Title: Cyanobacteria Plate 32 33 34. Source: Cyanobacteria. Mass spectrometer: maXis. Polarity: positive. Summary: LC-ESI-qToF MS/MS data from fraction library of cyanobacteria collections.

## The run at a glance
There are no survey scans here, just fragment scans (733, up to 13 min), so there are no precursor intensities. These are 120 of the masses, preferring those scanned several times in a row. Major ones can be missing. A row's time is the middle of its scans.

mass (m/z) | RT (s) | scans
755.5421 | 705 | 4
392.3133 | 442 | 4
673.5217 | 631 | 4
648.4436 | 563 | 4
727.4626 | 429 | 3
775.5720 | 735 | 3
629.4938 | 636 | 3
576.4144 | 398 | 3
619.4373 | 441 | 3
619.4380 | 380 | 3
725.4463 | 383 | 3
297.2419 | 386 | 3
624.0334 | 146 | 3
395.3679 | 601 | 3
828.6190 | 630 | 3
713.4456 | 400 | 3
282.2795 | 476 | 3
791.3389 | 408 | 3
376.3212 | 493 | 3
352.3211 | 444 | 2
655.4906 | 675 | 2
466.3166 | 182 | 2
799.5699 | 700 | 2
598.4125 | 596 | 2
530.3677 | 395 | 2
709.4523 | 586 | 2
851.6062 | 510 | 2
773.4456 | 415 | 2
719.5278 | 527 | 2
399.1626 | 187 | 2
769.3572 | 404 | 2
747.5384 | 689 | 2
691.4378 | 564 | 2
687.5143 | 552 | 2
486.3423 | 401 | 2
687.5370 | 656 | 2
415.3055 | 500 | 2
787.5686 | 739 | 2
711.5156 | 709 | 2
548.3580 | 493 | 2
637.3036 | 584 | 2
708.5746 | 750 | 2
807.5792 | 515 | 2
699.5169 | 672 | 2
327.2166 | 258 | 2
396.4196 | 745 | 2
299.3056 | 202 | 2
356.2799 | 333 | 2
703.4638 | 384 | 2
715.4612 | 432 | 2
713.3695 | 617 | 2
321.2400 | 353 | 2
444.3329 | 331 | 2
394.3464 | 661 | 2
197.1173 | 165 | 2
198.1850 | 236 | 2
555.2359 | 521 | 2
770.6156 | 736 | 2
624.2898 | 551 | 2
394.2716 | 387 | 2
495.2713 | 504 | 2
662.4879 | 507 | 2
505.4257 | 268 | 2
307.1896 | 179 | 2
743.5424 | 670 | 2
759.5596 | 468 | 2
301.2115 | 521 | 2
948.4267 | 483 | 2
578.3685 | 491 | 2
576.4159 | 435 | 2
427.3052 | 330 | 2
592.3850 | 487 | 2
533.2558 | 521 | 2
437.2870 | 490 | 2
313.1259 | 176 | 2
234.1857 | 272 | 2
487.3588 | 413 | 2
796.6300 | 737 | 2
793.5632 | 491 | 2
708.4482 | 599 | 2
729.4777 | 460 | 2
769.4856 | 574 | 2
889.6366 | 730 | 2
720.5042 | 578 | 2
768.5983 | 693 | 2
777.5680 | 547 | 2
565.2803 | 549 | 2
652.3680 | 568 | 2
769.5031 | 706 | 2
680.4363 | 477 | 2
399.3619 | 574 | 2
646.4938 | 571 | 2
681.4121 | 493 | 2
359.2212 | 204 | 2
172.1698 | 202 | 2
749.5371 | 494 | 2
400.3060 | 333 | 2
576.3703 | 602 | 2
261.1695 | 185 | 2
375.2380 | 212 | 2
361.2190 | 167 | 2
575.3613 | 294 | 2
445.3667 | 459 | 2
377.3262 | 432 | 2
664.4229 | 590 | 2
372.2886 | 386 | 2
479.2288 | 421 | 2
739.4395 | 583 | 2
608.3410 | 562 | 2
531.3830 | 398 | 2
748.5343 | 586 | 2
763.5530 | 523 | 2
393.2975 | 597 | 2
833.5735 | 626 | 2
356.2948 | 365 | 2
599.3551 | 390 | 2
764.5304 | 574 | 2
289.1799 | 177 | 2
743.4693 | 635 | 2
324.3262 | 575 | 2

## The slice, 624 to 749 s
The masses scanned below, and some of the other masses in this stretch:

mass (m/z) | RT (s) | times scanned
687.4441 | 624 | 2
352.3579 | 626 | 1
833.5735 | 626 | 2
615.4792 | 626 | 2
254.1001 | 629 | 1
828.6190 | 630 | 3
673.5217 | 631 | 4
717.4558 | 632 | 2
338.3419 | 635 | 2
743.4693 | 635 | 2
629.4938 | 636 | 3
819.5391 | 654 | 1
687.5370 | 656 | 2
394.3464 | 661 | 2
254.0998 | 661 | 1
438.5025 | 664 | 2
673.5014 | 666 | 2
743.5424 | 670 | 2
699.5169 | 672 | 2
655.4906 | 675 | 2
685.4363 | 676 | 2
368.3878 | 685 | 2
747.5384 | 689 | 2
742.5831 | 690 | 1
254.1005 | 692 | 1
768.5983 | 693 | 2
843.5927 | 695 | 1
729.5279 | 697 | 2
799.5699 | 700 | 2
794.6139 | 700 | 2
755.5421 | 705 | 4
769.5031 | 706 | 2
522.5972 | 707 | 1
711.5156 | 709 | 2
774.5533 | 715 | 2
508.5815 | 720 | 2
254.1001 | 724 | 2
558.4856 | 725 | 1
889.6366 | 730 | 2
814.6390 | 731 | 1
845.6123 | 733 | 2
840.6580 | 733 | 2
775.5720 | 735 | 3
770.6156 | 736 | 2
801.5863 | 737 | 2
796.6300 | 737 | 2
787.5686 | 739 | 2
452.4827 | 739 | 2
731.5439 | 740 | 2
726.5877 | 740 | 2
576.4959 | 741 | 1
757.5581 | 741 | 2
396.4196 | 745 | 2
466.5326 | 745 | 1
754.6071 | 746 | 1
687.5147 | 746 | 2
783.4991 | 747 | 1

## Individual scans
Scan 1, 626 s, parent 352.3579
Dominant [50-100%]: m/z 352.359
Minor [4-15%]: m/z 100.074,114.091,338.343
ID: Ion formula C23H46NO+; adduct and structure open.
Peak assignments: m/z 114.091 C6H12NO+; m/z 338.343 C22H44NO+ (CH2 lost); m/z 352.359 precursor

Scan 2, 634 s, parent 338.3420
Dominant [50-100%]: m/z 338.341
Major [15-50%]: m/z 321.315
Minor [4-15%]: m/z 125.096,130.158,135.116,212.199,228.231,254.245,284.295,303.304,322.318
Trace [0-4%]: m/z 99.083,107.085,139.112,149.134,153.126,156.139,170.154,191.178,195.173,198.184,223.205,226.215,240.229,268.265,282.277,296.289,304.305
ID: A weak lead: FA 22:1 amide, C22H43NO, [M+H]+.
Peak assignments: m/z 107.085 C8H11+; m/z 125.096 C8H13O+; m/z 130.158 C8H20N+; m/z 135.116 C10H15+; m/z 139.112 C9H15O+ (C13H29N lost); m/z 153.126 C10H17O+ (C12H27N lost); m/z 170.154 C10H20NO+ (C12H24 lost); m/z 223.205 C15H27O+ (C7H17N lost); m/z 226.215 C14H28NO+ (C8H16 lost); m/z 228.231 C14H30NO+ (C8H14 lost); m/z 282.277 C18H36NO+ (C4H8 lost); m/z 284.295 C18H38NO+ (C4H6 lost); m/z 303.304 C22H39+ (H2O + NH3 lost); m/z 321.315 C22H41O+ (NH3 lost); m/z 338.341 precursor

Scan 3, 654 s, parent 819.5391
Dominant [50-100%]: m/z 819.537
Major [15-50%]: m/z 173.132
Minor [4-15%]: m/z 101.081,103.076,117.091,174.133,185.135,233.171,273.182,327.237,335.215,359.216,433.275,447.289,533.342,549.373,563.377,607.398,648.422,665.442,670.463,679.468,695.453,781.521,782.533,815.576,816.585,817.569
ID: Fragments with one fitting formula: 173.132 C13H17+, 117.091 C6H13O2+, 103.076 C5H11O2+, 101.081 C3H9N4+.

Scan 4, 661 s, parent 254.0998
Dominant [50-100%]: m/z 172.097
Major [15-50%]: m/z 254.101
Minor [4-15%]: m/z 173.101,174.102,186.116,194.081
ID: Ion C10H17NNaO5+, likely [M+Na]+ of C10H17NO5; structure open. Class: Carboxylic acids and derivatives.
Peak assignments: m/z 172.097 C8H14NO3+ (C2H3NaO2 lost); m/z 194.081 C10H12NO3+; m/z 254.101 precursor
Possible structures for C10H17NO5 [M+Na]+ (probability): 2-[acetyl(2-acetyloxyethyl)amino]ethyl acetate, CC(=O)OCCN(CCOC(C)=O)C(C)=O: 0.42; (2-acetamido-3-acetyloxybutyl) acetate, CC(=O)NC(COC(C)=O)C(C)OC(C)=O: 0.04; CC(=O)OCC(COC(C)=O)N(C)C(C)=O (in silico): 0.03; not listed: 0.51

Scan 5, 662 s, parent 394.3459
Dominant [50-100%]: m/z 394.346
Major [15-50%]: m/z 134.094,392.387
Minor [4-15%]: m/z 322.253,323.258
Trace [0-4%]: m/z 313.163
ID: Ion formula C28H44N+; adduct and structure open.

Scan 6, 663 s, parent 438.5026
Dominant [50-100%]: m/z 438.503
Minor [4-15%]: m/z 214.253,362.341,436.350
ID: Best ion formula, uncertain: C30H64N+.

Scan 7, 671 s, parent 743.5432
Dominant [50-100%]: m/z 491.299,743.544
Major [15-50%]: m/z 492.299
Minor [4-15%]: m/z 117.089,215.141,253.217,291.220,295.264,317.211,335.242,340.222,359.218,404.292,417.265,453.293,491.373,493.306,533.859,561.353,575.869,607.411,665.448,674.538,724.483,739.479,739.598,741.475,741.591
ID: Ion formula C43H76NaO8+; adduct and structure open. This ion alone may not settle the call.
Peak assignments: m/z 215.141 C13H20NaO+; m/z 253.217 C16H29O2+; m/z 295.264 C19H35O2+; m/z 317.211 C20H29O3+; m/z 335.242 C17H35O6+; m/z 359.218 C20H32NaO4+; m/z 417.265 C25H37O5+; m/z 743.544 precursor

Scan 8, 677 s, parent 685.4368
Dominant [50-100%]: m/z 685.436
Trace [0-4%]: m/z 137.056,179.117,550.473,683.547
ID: Ion formula C42H63NaO4P+; adduct and structure open. This ion alone may not settle the call.

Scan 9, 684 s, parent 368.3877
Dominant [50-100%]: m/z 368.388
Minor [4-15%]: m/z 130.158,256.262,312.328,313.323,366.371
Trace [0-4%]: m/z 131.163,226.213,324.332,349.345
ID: Ion C24H50NO+, likely [M+H]+ of C24H49NO; structure open. Class: Fatty Acyls.
Peak assignments: m/z 130.158 C8H20N+; m/z 256.262 C16H34NO+ (C8H16 lost); m/z 312.328 C20H42NO+ (C4H8 lost); m/z 368.388 precursor
Possible structures for C24H49NO [M+H]+ (probability): N,N-dibutylhexadecanamide, CCCCCCCCCCCCCCCC(=O)N(CCCC)CCCC: 0.43; CCCCCCCCCCCCCCCC(=O)N(CC(C)C)CC(C)C (in silico): 0.08; not listed: 0.49

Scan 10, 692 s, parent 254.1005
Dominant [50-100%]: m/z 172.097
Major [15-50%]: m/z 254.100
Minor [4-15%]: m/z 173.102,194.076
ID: Ion C10H17NNaO5+, likely [M+Na]+ of C10H17NO5; structure open. Class: Carboxylic acids and derivatives.
Peak assignments: m/z 172.097 C8H14NO3+ (C2H3NaO2 lost); m/z 254.100 precursor
Possible structures for C10H17NO5 [M+Na]+ (probability): 2-[acetyl(2-acetyloxyethyl)amino]ethyl acetate, CC(=O)OCCN(CCOC(C)=O)C(C)=O: 0.42; (2-acetamido-3-acetyloxybutyl) acetate, CC(=O)NC(COC(C)=O)C(C)OC(C)=O: 0.04; CC(=O)OCC(COC(C)=O)N(C)C(C)=O (in silico): 0.03; not listed: 0.51

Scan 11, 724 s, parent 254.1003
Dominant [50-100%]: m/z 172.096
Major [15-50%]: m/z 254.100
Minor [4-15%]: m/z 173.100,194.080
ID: Ion C10H17NNaO5+, likely [M+Na]+ of C10H17NO5; structure open. Class: Carboxylic acids and derivatives.
Peak assignments: m/z 172.096 C8H14NO3+ (C2H3NaO2 lost); m/z 194.080 C8H13NNaO3+ (C2H4O2 lost); m/z 254.100 precursor
Possible structures for C10H17NO5 [M+Na]+ (probability): 2-[acetyl(2-acetyloxyethyl)amino]ethyl acetate, CC(=O)OCCN(CCOC(C)=O)C(C)=O: 0.42; (2-acetamido-3-acetyloxybutyl) acetate, CC(=O)NC(COC(C)=O)C(C)OC(C)=O: 0.04; CC(=O)OCC(COC(C)=O)N(C)C(C)=O (in silico): 0.03; not listed: 0.51

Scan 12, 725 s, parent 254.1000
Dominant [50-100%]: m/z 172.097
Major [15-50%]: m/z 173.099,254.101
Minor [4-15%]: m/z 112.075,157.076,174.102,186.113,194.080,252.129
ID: Ion C10H17NNaO5+, likely [M+Na]+ of C10H17NO5; structure open. Class: Carboxylic acids and derivatives.
Peak assignments: m/z 112.075 C6H10NO+ (C4H7NaO4 lost); m/z 172.097 C8H14NO3+ (C2H3NaO2 lost); m/z 186.113 C9H16NO3+ (CHNaO2 lost); m/z 194.080 C10H12NO3+; m/z 254.101 precursor
Possible structures for C10H17NO5 [M+Na]+ (probability): 2-[acetyl(2-acetyloxyethyl)amino]ethyl acetate, CC(=O)OCCN(CCOC(C)=O)C(C)=O: 0.42; (2-acetamido-3-acetyloxybutyl) acetate, CC(=O)NC(COC(C)=O)C(C)OC(C)=O: 0.04; CC(=O)OCC(COC(C)=O)N(C)C(C)=O (in silico): 0.03; not listed: 0.51

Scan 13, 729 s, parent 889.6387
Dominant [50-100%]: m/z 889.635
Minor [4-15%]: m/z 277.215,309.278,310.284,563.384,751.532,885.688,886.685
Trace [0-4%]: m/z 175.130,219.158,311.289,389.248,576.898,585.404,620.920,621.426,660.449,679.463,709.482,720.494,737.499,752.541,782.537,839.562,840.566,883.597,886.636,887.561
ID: Best ion formula, uncertain: C50H90NaO11+. This ion alone may not settle the call.

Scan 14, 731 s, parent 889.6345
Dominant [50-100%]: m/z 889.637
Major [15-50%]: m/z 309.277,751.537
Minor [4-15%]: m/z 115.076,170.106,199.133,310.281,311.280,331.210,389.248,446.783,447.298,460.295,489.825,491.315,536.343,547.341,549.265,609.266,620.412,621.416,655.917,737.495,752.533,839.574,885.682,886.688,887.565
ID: Best ion formula, uncertain: C50H90NaO11+. This ion alone may not settle the call.

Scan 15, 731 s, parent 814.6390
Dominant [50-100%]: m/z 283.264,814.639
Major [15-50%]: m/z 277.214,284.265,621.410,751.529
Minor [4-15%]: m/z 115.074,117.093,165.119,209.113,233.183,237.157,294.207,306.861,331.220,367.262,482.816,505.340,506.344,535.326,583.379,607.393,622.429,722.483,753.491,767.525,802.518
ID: Ion formula C46H88NO10+; adduct and structure open. This scan alone may not settle the call.

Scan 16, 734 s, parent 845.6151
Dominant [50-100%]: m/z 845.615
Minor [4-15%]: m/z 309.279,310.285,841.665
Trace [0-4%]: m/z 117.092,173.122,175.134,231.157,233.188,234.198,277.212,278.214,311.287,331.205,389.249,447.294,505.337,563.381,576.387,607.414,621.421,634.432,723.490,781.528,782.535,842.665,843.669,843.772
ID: Ion C48H86NaO10+, likely [M+Na]+ of C48H86O10; structure open. This ion alone may not settle the call.
Peak assignments: m/z 175.134 C9H19O3+; m/z 234.198 C16H26O+•; m/z 277.212 C16H30NaO2+; m/z 309.279 C20H37O2+; m/z 563.381 C29H55O10+; m/z 607.414 C33H60NaO8+; m/z 845.615 precursor

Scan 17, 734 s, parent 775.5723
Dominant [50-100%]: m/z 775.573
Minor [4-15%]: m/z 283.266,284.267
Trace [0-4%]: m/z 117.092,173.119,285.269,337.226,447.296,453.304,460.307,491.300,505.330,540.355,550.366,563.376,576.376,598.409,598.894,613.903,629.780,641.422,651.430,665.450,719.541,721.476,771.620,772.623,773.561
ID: Best ion formula, uncertain: C44H80NaO9+. This ion alone may not settle the call.

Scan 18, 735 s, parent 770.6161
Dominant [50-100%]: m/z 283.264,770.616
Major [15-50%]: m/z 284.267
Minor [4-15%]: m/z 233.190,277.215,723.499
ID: Best ion formula, uncertain: C44H84NO9+. This scan alone may not settle the call.
Peak assignments: m/z 233.190 C16H25O+; m/z 277.215 C18H29O2+; m/z 283.264 C18H35O2+; m/z 770.616 precursor

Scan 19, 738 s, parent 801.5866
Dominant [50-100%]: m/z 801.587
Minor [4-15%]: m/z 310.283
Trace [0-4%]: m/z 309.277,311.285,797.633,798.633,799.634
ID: Best ion formula, uncertain: C46H82NaO9+. This ion alone may not settle the call.

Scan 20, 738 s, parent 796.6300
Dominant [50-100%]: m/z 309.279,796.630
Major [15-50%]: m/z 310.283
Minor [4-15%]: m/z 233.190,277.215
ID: Ion C46H86NO9+, likely [M+NH4]+ of C46H82O9; structure open.
Peak assignments: m/z 233.190 C16H25O+; m/z 277.215 C18H29O2+; m/z 309.279 C20H37O2+; m/z 796.630 precursor
Possible structures for C46H82O9 [M+NH4]+ (probability): CCCCCCCCC=CCCCCCCCC(=O)OCCOCCOCCOCCOCCOCCOCCOc1ccc(CCCCCCCC)cc1 (in silico): 0.22; not listed: 0.78

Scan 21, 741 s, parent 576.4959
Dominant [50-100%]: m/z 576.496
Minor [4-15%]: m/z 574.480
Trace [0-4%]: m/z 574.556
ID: Ion formula C34H67NNaO4+; adduct and structure open. This ion alone may not settle the call.

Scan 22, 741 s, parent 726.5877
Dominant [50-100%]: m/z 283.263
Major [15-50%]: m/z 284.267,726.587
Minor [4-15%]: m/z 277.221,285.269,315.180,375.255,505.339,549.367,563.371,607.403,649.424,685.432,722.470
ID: Best ion formula, uncertain: C42H80NO8+. This ion alone may not settle the call.
Peak assignments: m/z 283.263 C18H35O2+; m/z 315.180 C16H27O6+; m/z 726.587 precursor

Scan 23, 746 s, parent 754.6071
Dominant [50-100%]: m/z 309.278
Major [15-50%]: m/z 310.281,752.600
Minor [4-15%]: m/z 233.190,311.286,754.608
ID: Ranked ion formulas (unconfirmed): C44H85NO6P+ 0.12.

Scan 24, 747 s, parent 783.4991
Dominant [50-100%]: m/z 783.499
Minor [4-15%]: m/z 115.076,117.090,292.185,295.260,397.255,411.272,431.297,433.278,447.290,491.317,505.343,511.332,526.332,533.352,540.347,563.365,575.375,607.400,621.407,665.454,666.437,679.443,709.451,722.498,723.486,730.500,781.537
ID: Best ion formula, uncertain: C44H72NaO10+. This scan alone may not settle the call.
Peak assignments: m/z 115.076 C6H11O2+; m/z 117.090 C6H13O2+; m/z 295.260 C17H36NaO2+; m/z 397.255 C20H38NaO6+; m/z 491.317 C23H48NaO9+; m/z 540.347 C33H48O6+•; m/z 607.400 C36H56NaO6+ (C8H16O4 lost); m/z 666.437 C37H62O10+•; m/z 723.486 C44H67O8+; m/z 783.499 precursor

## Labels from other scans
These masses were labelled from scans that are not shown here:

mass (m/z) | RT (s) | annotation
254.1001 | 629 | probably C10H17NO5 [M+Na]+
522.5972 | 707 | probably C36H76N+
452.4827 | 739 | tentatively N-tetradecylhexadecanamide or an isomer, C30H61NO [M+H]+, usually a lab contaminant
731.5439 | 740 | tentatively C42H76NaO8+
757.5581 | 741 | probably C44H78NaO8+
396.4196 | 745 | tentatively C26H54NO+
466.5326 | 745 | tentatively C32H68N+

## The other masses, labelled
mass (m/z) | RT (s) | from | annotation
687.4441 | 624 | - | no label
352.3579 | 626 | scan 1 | C23H46NO+
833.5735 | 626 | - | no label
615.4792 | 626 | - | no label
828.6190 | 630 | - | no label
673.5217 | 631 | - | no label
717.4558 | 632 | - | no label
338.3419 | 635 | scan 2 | tentatively FA 22:1 amide, C22H43NO [M+H]+, usually a lab contaminant
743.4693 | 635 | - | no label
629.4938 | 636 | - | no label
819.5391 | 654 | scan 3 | no label
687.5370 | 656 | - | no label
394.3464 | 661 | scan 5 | probably C28H44N+
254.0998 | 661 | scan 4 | probably C10H17NO5 [M+Na]+
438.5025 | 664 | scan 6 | tentatively C30H64N+
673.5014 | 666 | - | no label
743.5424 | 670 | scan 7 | probably C43H76NaO8+
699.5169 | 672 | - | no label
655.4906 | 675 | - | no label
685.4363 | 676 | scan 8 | probably C42H63NaO4P+
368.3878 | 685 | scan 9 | probably C24H49NO [M+H]+
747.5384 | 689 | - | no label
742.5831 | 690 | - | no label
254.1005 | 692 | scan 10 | probably C10H17NO5 [M+Na]+
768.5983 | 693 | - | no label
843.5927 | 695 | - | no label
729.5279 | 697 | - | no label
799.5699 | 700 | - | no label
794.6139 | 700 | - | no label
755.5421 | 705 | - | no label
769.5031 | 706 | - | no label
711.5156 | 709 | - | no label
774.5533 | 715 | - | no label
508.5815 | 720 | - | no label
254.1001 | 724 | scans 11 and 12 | probably C10H17NO5 [M+Na]+
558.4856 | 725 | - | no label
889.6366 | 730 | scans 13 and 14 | tentatively C50H90NaO11+
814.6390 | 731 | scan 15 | probably C46H88NO10+
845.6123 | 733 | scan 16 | probably C48H86O10 [M+Na]+
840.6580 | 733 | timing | probably [M+NH4]+ of the molecule that gives 845.6123 (C48H86O10)
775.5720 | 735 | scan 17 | tentatively C44H80NaO9+
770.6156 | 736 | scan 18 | tentatively C44H84NO9+
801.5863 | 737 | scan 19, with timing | probably [M+Na]+ of the molecule that gives 796.6300 (C46H82O9)
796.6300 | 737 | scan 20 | probably C46H82O9 [M+NH4]+
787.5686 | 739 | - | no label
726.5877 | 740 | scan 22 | tentatively C42H80NO8+
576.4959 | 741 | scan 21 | probably C34H67NNaO4+
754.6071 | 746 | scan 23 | no label
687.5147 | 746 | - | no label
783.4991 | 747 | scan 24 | tentatively C44H72NaO10+

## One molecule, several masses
- At 733 s, 2 masses probably come from one molecule, C48H86O10: 845.6123 [M+Na]+ and 840.6580 [M+NH4]+.
- At 737 s, 2 masses probably come from one molecule, C46H82O9: 796.6300 [M+NH4]+ and 801.5863 [M+Na]+.